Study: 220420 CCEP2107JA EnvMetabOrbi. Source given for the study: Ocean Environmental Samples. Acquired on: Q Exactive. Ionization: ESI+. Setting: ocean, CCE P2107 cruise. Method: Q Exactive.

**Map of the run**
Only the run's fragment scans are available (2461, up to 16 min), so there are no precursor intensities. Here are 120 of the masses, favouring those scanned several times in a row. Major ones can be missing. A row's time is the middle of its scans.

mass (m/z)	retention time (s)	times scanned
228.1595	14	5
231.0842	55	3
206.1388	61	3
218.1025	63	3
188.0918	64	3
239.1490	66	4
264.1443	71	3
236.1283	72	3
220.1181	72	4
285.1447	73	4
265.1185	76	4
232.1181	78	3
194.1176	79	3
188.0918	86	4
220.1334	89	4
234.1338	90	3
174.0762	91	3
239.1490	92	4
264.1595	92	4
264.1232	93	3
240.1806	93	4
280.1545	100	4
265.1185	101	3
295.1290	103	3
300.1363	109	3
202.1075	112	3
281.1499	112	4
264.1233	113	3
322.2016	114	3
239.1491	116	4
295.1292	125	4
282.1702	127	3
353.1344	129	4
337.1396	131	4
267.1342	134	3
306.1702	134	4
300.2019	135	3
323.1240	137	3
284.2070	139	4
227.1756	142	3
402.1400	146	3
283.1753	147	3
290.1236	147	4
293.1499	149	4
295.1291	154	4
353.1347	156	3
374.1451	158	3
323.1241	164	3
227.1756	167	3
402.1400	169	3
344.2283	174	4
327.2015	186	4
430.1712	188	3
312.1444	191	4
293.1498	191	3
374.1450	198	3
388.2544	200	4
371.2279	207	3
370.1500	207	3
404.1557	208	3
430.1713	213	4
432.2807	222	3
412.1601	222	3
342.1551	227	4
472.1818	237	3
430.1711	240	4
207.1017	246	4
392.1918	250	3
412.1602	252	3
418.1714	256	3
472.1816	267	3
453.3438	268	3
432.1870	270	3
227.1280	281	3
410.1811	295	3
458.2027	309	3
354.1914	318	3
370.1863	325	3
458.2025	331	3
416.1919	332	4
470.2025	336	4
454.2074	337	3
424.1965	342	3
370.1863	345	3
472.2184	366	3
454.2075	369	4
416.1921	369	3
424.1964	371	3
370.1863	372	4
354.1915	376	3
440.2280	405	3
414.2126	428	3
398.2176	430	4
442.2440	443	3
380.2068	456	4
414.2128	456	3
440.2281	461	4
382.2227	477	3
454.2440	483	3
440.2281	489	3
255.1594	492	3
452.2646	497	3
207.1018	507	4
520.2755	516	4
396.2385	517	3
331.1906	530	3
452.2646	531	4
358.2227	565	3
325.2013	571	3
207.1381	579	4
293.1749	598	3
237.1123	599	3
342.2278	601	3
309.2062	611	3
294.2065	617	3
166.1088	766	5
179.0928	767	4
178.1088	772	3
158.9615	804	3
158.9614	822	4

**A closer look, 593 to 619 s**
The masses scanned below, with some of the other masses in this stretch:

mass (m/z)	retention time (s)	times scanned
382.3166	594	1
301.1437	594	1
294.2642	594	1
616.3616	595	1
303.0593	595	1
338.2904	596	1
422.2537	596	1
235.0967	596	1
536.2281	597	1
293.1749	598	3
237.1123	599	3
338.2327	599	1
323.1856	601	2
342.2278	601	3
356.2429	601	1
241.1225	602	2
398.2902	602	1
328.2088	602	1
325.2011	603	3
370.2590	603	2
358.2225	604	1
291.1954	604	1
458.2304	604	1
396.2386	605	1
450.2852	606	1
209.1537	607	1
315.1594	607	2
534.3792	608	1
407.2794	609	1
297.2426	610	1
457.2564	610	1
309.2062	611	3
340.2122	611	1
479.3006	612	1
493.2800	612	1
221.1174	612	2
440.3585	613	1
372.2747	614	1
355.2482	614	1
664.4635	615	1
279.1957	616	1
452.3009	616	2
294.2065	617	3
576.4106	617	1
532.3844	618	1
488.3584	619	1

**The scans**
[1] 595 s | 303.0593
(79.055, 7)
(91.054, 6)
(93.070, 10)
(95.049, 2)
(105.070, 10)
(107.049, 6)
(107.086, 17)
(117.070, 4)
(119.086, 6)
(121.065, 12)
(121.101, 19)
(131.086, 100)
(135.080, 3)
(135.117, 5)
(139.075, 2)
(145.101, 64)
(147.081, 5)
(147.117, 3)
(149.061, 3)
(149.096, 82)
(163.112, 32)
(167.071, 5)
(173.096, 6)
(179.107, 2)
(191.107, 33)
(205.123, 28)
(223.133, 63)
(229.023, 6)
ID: Ion C13H20BrO3+, likely [M+H]+ of C13H19BrO3; structure open.
Peak formulas, by exact mass: 229.023: C10H14BrO+ (loss of C3H6O2); 223.133: C13H19O3+ (loss of HBr); 205.123: C13H17O2+; 191.107: C12H15O2+; 173.096: C12H13O+; 167.071: C9H11O3+ (loss of C4H9Br); 163.112: C11H15O+ (loss of C2H5BrO2); 149.096: C10H13O+ (loss of C3H7BrO2); 147.081: C10H11O+; 145.101: C11H13+; 135.117: C10H15+ (loss of C3H5BrO3); 131.086: C10H11+; 121.101: C9H13+ (loss of C4H7BrO3); 121.065: C8H9O+ (loss of C5H11BrO2); 119.086: C9H11+ (loss of C4H9BrO3); 117.070: C9H9+; 107.086: C8H11+ (loss of C5H9BrO3); 107.049: C7H7O+ (loss of C6H13BrO2); 105.070: C8H9+ (loss of C5H11BrO3); 93.070: C7H9+; 91.054: C7H7+; 79.055: C6H7+

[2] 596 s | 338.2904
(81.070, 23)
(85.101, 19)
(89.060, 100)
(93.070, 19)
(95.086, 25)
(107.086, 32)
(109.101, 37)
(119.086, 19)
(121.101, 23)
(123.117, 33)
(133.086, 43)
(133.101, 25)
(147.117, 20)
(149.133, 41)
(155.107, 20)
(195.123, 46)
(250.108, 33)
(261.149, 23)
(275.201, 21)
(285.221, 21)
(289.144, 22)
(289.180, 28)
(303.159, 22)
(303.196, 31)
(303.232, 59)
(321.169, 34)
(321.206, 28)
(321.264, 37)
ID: Ion C17H40NO5+, likely [M+NH4]+ of C17H36O5; structure open. Class: Organooxygen compounds.
Peak formulas, by exact mass: 321.264: C17H37O5+ (loss of NH3); 195.123: C8H19O5+ (loss of C9H21N); 155.107: C9H15O2+; 149.133: C11H17+; 147.117: C11H15+; 133.101: C10H13+; 123.117: C9H15+; 121.101: C9H13+; 119.086: C9H11+; 109.101: C8H13+; 107.086: C8H11+; 95.086: C7H11+; 93.070: C7H9+; 85.101: C6H13+; 81.070: C6H9+

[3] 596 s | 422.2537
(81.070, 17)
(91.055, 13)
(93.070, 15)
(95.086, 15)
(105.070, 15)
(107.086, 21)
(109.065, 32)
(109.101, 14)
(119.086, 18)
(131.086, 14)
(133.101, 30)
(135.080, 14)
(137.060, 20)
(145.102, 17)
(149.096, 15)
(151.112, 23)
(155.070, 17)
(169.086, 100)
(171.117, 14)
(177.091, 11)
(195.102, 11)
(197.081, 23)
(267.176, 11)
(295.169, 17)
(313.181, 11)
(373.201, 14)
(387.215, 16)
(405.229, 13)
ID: Ion C23H36NO6+, likely [M+NH4]+ of C23H32O6; structure open.
Peak formulas, by exact mass: 373.201: C22H29O5+; 313.181: C20H25O3+; 295.169: C20H23O2+; 197.081: C10H13O4+; 195.102: C11H15O3+; 177.091: C11H13O2+; 171.117: C13H15+; 169.086: C9H13O3+; 155.070: C8H11O3+; 151.112: C10H15O+; 149.096: C10H13O+; 145.102: C11H13+; 137.060: C8H9O2+; 135.080: C9H11O+; 133.101: C10H13+; 131.086: C10H11+; 119.086: C9H11+; 109.101: C8H13+; 109.065: C7H9O+; 107.086: C8H11+; 105.070: C8H9+; 95.086: C7H11+; 93.070: C7H9+; 91.055: C7H7+; 81.070: C6H9+

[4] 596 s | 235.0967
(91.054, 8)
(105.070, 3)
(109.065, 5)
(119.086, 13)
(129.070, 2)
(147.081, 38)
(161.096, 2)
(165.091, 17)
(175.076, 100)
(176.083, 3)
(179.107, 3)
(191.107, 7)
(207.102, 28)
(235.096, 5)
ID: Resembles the [M+H]+ spectrum of 5-Methylmellein (Cc1ccc(O)c2c1CC(C)OC2=O, m/z 193.0859); the precursor differs by +C2H2O. Formula C13H14O4, [M+H]+. Most simply an acetyl group added, position undetermined. The formula is firmer than the structure.
Peak formulas, by exact mass: 235.096: C13H15O4+ (precursor); 207.102: C12H15O3+ (loss of CO); 175.076: C11H11O2+ (loss of C2H4O2); 165.091: C10H13O2+ (loss of C3H2O2); 161.096: C11H13O+ (loss of C2H2O3); 147.081: C10H11O+ (loss of C3H4O3); 129.070: C10H9+ (loss of C3H6O4); 119.086: C9H11+ (loss of C4H4O4); 91.054: C7H7+ (loss of C6H8O4)

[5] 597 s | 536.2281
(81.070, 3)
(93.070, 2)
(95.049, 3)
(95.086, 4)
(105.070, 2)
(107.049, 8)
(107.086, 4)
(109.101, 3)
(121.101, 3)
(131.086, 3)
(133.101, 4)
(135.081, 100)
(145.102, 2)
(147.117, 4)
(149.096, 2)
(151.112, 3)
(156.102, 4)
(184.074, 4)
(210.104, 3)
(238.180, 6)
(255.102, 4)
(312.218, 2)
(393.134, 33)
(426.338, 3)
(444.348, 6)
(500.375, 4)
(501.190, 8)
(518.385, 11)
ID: Ion C30H34NO8+, likely [M+NH4]+ of C30H30O8; structure open. Class: Benzene and substituted derivatives.
Peak formulas, by exact mass: 501.190: C30H29O7+ (loss of H2O + NH3); 393.134: C23H21O6+ (loss of C7H13NO2); 255.102: C16H15O3+; 238.180: C14H24NO2+; 135.081: C9H11O+; 107.049: C7H7O+; 95.086: C7H11+

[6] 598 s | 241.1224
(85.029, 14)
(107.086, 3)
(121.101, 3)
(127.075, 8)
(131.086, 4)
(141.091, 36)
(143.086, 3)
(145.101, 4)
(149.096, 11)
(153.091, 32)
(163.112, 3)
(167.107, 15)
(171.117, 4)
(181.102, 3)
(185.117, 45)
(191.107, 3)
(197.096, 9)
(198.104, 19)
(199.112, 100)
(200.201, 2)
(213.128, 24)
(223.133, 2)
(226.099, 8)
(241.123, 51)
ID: The ion is C16H17O2+.
Peak formulas, by exact mass: 241.123: C16H17O2+ (precursor); 213.128: C15H17O+ (loss of CO); 199.112: C14H15O+ (loss of C2H2O); 198.104: C14H14O+•; 197.096: C14H13O+ (loss of C2H4O); 171.117: C13H15+ (loss of C3H2O2); 153.091: C9H13O2+ (loss of C7H4); 149.096: C10H13O+ (loss of C6H4O); 141.091: C8H13O2+ (loss of C8H4); 127.075: C7H11O2+ (loss of C9H6); 85.029: C4H5O2+ (loss of C12H12)

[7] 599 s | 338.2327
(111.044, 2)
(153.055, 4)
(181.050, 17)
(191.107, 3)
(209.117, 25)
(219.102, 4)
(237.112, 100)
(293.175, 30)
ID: Ion formula probably C19H32NO4+.
Peak formulas, by exact mass: 293.175: C17H25O4+ (loss of C2H7N); 237.112: C13H17O4+ (loss of C6H15N); 209.117: C12H17O3+ (loss of C7H15NO); 181.050: C9H9O4+ (loss of C10H23N); 153.055: C8H9O3+ (loss of C11H23NO)

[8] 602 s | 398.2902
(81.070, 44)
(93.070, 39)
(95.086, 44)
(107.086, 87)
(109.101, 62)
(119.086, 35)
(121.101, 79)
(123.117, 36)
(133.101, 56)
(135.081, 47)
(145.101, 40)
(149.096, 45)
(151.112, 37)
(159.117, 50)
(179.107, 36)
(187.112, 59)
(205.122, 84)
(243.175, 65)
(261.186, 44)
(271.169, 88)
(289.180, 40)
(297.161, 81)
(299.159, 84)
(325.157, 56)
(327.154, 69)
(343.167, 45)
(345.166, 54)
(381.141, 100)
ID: Ion C22H40NO5+, likely [M+NH4]+ of C22H36O5; structure open. A better scan would help confirm this.
Peak formulas, by exact mass: 205.122: C13H17O2+; 187.112: C13H15O+; 179.107: C11H15O2+; 159.117: C12H15+; 151.112: C10H15O+; 149.096: C10H13O+; 145.101: C11H13+; 135.081: C9H11O+; 133.101: C10H13+; 123.117: C9H15+; 121.101: C9H13+; 119.086: C9H11+; 109.101: C8H13+; 107.086: C8H11+; 95.086: C7H11+; 93.070: C7H9+; 81.070: C6H9+

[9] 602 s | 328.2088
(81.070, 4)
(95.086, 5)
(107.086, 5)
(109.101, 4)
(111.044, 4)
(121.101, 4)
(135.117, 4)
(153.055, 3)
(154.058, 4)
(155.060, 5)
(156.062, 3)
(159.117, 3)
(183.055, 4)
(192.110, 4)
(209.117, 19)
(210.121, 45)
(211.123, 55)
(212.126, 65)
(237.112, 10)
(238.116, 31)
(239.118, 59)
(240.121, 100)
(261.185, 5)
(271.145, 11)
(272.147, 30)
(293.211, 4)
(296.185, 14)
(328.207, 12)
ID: Neutral losses: C4H8 to 272.147. Small ions: 95.086 C7H11+.

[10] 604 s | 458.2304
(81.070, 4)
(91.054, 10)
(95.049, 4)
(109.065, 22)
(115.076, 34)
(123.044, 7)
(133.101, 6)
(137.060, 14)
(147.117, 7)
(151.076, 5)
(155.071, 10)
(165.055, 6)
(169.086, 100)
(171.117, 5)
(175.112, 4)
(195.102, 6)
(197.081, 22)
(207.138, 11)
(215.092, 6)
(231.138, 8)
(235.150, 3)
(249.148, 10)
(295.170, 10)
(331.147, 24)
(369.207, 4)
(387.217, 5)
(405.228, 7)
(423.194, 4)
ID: Formula candidates: C22H37NO7P+, score 0.43. Small ions: 171.117 C13H15+, 169.086 C9H13O3+, 155.071 C8H11O3+, 147.117 C11H15+, 137.060 C8H9O2+, 133.101 C10H13+, 123.044 C7H7O2+, 115.076 C6H11O2+, 109.065 C7H9O+, 91.054 C7H7+.

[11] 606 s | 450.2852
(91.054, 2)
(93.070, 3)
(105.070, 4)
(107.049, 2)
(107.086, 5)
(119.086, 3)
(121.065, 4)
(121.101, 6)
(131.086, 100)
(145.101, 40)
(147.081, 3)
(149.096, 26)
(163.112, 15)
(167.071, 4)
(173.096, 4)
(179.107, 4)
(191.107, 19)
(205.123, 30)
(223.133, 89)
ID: Ion C25H40NO6+, likely [M+NH4]+ of C25H36O6; structure open.
Peak formulas, by exact mass: 223.133: C13H19O3+; 205.123: C13H17O2+; 191.107: C12H15O2+; 163.112: C11H15O+; 149.096: C10H13O+; 145.101: C11H13+; 131.086: C10H11+; 121.101: C9H13+; 121.065: C8H9O+; 107.086: C8H11+

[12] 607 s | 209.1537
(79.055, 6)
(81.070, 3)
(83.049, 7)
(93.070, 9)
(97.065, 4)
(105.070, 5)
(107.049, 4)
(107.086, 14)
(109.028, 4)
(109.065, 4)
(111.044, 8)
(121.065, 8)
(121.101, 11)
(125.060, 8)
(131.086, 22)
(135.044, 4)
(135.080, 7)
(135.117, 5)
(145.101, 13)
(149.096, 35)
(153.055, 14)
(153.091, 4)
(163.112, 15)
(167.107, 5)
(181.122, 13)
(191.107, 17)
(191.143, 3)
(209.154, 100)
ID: The ion is C13H21O2+.
Peak formulas, by exact mass: 209.154: C13H21O2+ (precursor); 191.143: C13H19O+ (loss of H2O); 181.122: C11H17O2+ (loss of C2H4); 167.107: C10H15O2+ (loss of C3H6); 163.112: C11H15O+ (loss of C2H6O); 153.091: C9H13O2+ (loss of C4H8); 149.096: C10H13O+ (loss of C3H8O); 145.101: C11H13+; 135.117: C10H15+ (loss of C3H6O2); 135.080: C9H11O+ (loss of C4H10O); 131.086: C10H11+; 125.060: C7H9O2+ (loss of C6H12); 121.101: C9H13+ (loss of C4H8O2); 121.065: C8H9O+ (loss of C5H12O); 111.044: C6H7O2+ (loss of C7H14); 109.065: C7H9O+ (loss of C6H12O); 109.028: C6H5O2+ (loss of C7H16); 107.086: C8H11+ (loss of C5H10O2); 107.049: C7H7O+ (loss of C6H14O); 105.070: C8H9+ (loss of C5H12O2); 97.065: C6H9O+ (loss of C7H12O); 93.070: C7H9+ (loss of C6H12O2); 83.049: C5H7O+ (loss of C8H14O); 81.070: C6H9+ (loss of C7H12O2); 79.055: C6H7+ (loss of C7H14O2)

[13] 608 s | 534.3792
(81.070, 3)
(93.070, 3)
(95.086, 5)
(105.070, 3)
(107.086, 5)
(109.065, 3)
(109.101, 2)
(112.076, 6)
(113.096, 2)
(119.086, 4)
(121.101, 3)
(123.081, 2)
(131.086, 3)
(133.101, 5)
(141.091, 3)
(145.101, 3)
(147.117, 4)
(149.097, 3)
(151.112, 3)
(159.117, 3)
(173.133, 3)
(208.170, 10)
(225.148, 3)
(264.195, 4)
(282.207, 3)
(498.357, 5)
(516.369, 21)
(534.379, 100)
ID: The ion is C31H52NO6+.
Peak formulas, by exact mass: 534.379: C31H52NO6+ (precursor); 516.369: C31H50NO5+ (loss of H2O); 498.357: C31H48NO4+ (loss of 2 H2O); 282.207: C16H28NO3+; 264.195: C16H26NO2+; 225.148: C13H21O3+; 208.170: C13H22NO+; 173.133: C13H17+; 159.117: C12H15+; 151.112: C10H15O+; 149.097: C10H13O+; 147.117: C11H15+; 145.101: C11H13+; 141.091: C8H13O2+; 133.101: C10H13+; 131.086: C10H11+; 123.081: C8H11O+; 121.101: C9H13+; 119.086: C9H11+; 113.096: C7H13O+; 112.076: C6H10NO+; 109.101: C8H13+; 109.065: C7H9O+; 107.086: C8H11+; 105.070: C8H9+; 95.086: C7H11+; 93.070: C7H9+; 81.070: C6H9+

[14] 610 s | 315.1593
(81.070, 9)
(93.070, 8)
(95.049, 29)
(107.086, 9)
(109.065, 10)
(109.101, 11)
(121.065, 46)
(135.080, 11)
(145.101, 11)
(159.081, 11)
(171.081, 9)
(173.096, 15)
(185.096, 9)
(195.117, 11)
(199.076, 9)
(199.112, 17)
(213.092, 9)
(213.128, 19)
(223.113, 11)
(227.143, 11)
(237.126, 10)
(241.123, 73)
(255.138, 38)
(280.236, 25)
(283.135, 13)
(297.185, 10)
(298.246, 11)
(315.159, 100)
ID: The ion is C19H23O4+.
Peak formulas, by exact mass: 315.159: C19H23O4+ (precursor); 255.138: C17H19O2+ (loss of C2H4O2); 241.123: C16H17O2+ (loss of C3H6O2); 227.143: C16H19O+ (loss of C3H4O3); 213.128: C15H17O+ (loss of C4H6O3); 213.092: C14H13O2+ (loss of C5H10O2); 199.112: C14H15O+ (loss of C5H8O3); 199.076: C13H11O2+ (loss of C6H12O2); 195.117: C15H15+ (loss of C4H8O4); 185.096: C13H13O+ (loss of C6H10O3); 173.096: C12H13O+ (loss of C7H10O3); 171.081: C12H11O+ (loss of C7H12O3); 159.081: C11H11O+ (loss of C8H12O3); 145.101: C11H13+ (loss of C8H10O4); 135.080: C9H11O+ (loss of C10H12O3); 121.065: C8H9O+ (loss of C11H14O3); 109.101: C8H13+; 109.065: C7H9O+; 107.086: C8H11+; 95.049: C6H7O+; 93.070: C7H9+; 81.070: C6H9+

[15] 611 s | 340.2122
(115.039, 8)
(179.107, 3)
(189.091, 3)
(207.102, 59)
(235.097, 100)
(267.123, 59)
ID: Ion formula probably C18H30NO5+.
Peak formulas, by exact mass: 267.123: C14H19O5+ (loss of C4H11N); 207.102: C12H15O3+ (loss of C6H15NO2); 115.039: C5H7O3+

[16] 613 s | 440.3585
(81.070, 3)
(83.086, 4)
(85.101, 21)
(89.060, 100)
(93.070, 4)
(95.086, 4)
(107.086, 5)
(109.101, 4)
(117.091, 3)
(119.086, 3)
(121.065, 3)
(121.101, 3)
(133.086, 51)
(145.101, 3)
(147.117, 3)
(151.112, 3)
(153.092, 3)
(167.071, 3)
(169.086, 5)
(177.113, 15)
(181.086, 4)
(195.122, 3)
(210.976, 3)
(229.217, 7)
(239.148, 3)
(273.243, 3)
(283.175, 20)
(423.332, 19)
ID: Ion C22H50NO7+, likely [M+NH4]+ of C22H46O7; structure open.
Peak formulas, by exact mass: 423.332: C22H47O7+ (loss of NH3); 283.175: C12H27O7+ (loss of C10H23N); 229.217: C14H29O2+; 177.113: C8H17O4+; 169.086: C9H13O3+; 133.086: C6H13O3+; 107.086: C8H11+; 89.060: C4H9O2+; 85.101: C6H13+
Chance of each structure for C22H46O7 [M+NH4]+: CCCCCCCCCCOCCOCCOCCOCCOCCOCCO: 45%; CC(C)CCCCCCCOCCOCCOCCOCCOCCOCCO: 6%; something else: 49%

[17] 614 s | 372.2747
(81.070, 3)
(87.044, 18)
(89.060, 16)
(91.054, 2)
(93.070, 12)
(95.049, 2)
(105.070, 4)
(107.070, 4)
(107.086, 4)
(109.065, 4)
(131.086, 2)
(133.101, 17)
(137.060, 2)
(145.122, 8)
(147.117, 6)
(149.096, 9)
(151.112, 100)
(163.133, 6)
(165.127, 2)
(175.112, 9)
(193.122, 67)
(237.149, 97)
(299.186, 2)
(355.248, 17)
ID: Ion C20H38NO5+, likely [M+NH4]+ of C20H34O5; structure open.
Peak formulas, by exact mass: 355.248: C20H35O5+ (loss of NH3); 193.122: C12H17O2+; 175.112: C12H15O+; 163.133: C8H19O3+; 151.112: C10H15O+; 149.096: C10H13O+; 147.117: C11H15+; 145.122: C8H17O2+; 133.101: C10H13+; 107.086: C8H11+; 105.070: C8H9+; 93.070: C7H9+; 87.044: C4H7O2+
Chance of each structure for C20H34O5 [M+NH4]+: CCC=CCC1C(=O)CCC1CC(=O)OCCOCCOCCCC (in silico): 15%; something else: 85%

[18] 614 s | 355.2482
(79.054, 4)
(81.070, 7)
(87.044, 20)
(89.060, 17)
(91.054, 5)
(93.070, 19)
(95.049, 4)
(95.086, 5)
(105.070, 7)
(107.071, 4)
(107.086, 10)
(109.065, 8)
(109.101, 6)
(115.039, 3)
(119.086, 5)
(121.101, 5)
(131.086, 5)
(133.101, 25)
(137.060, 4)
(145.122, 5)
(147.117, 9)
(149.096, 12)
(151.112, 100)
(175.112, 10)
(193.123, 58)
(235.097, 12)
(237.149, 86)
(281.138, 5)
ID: Elutes with scan 17, and together they fit one molecule, C20H34O5, as [M+NH4]+ there and [M+H]+ here. So this ion is probably C20H35O5+.
Peak formulas, by exact mass: 237.149: C14H21O3+ (loss of C6H14O2); 193.123: C12H17O2+ (loss of C8H18O3); 175.112: C12H15O+; 151.112: C10H15O+; 149.096: C10H13O+; 147.117: C11H15+; 145.122: C8H17O2+; 137.060: C8H9O2+; 133.101: C10H13+; 131.086: C10H11+; 121.101: C9H13+; 119.086: C9H11+; 109.101: C8H13+; 109.065: C7H9O+; 107.086: C8H11+; 105.070: C8H9+; 95.086: C7H11+; 95.049: C6H7O+; 93.070: C7H9+; 91.054: C7H7+; 87.044: C4H7O2+; 81.070: C6H9+
Chance of each structure for C20H34O5 [M+H]+: CCC=CCC1C(=O)CCC1CC(=O)OCCOCCOCCCC (in silico): 16%; something else: 84%

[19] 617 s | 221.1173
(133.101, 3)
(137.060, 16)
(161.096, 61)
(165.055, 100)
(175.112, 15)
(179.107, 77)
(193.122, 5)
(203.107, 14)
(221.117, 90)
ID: The ion is C13H17O3+.
Peak formulas, by exact mass: 221.117: C13H17O3+ (precursor); 203.107: C13H15O2+ (loss of H2O); 193.122: C12H17O2+ (loss of CO); 179.107: C11H15O2+ (loss of C2H2O); 175.112: C12H15O+ (loss of CH2O2); 165.055: C9H9O3+ (loss of C4H8); 161.096: C11H13O+ (loss of C2H4O2); 137.060: C8H9O2+ (loss of C5H8O)

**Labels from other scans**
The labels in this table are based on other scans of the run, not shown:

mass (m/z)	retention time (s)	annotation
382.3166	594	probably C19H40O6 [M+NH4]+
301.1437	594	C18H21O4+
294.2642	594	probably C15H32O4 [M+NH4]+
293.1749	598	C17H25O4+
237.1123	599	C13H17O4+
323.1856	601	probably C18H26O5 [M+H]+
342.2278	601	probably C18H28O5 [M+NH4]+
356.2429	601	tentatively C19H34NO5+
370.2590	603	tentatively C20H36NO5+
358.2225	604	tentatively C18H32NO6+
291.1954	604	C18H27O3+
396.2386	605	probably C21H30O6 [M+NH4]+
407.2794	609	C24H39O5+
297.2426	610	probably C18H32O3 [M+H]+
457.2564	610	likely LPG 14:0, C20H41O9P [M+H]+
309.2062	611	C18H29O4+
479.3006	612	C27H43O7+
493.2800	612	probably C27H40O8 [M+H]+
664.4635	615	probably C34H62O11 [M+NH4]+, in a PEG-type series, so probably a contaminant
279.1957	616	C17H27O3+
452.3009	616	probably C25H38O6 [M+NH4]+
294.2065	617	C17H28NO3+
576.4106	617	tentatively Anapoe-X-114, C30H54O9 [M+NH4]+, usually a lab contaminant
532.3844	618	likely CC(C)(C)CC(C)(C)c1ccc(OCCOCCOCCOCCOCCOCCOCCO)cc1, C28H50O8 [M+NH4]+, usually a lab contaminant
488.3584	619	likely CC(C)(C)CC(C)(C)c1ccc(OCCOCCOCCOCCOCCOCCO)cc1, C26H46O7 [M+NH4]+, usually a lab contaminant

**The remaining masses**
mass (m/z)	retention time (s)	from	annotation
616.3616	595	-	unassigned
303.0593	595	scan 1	probably C13H19BrO3 [M+H]+
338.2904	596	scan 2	probably C17H36O5 [M+NH4]+
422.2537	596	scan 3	probably C23H32O6 [M+NH4]+
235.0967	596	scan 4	probably C13H14O4 [M+H]+
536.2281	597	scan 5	probably C30H30O8 [M+NH4]+
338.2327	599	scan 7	tentatively C19H32NO4+
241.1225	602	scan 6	C16H17O2+
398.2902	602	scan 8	probably C22H36O5 [M+NH4]+
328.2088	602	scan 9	unassigned
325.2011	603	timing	probably [M+H]+ of the molecule that gives 342.2278 (C18H28O5)
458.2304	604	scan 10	unassigned
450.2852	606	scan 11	probably C25H36O6 [M+NH4]+
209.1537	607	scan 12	C13H21O2+
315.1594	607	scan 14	C19H23O4+
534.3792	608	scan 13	C31H52NO6+
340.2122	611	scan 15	tentatively C18H30NO5+
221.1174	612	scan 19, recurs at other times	C13H17O3+ (perhaps background, or a peak's tail)
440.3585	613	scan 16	probably C22H46O7 [M+NH4]+
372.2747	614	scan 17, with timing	probably [M+NH4]+ of the molecule that gives 355.2482 (C20H34O5)
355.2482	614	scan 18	probably C20H34O5 [M+H]+

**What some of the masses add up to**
- At 601 s, 2 masses probably come from one molecule, C18H28O5: 342.2278 [M+NH4]+ and 325.2011 [M+H]+.
- At 614 s, 2 masses probably come from one molecule, C20H34O5: 355.2482 [M+H]+ and 372.2747 [M+NH4]+.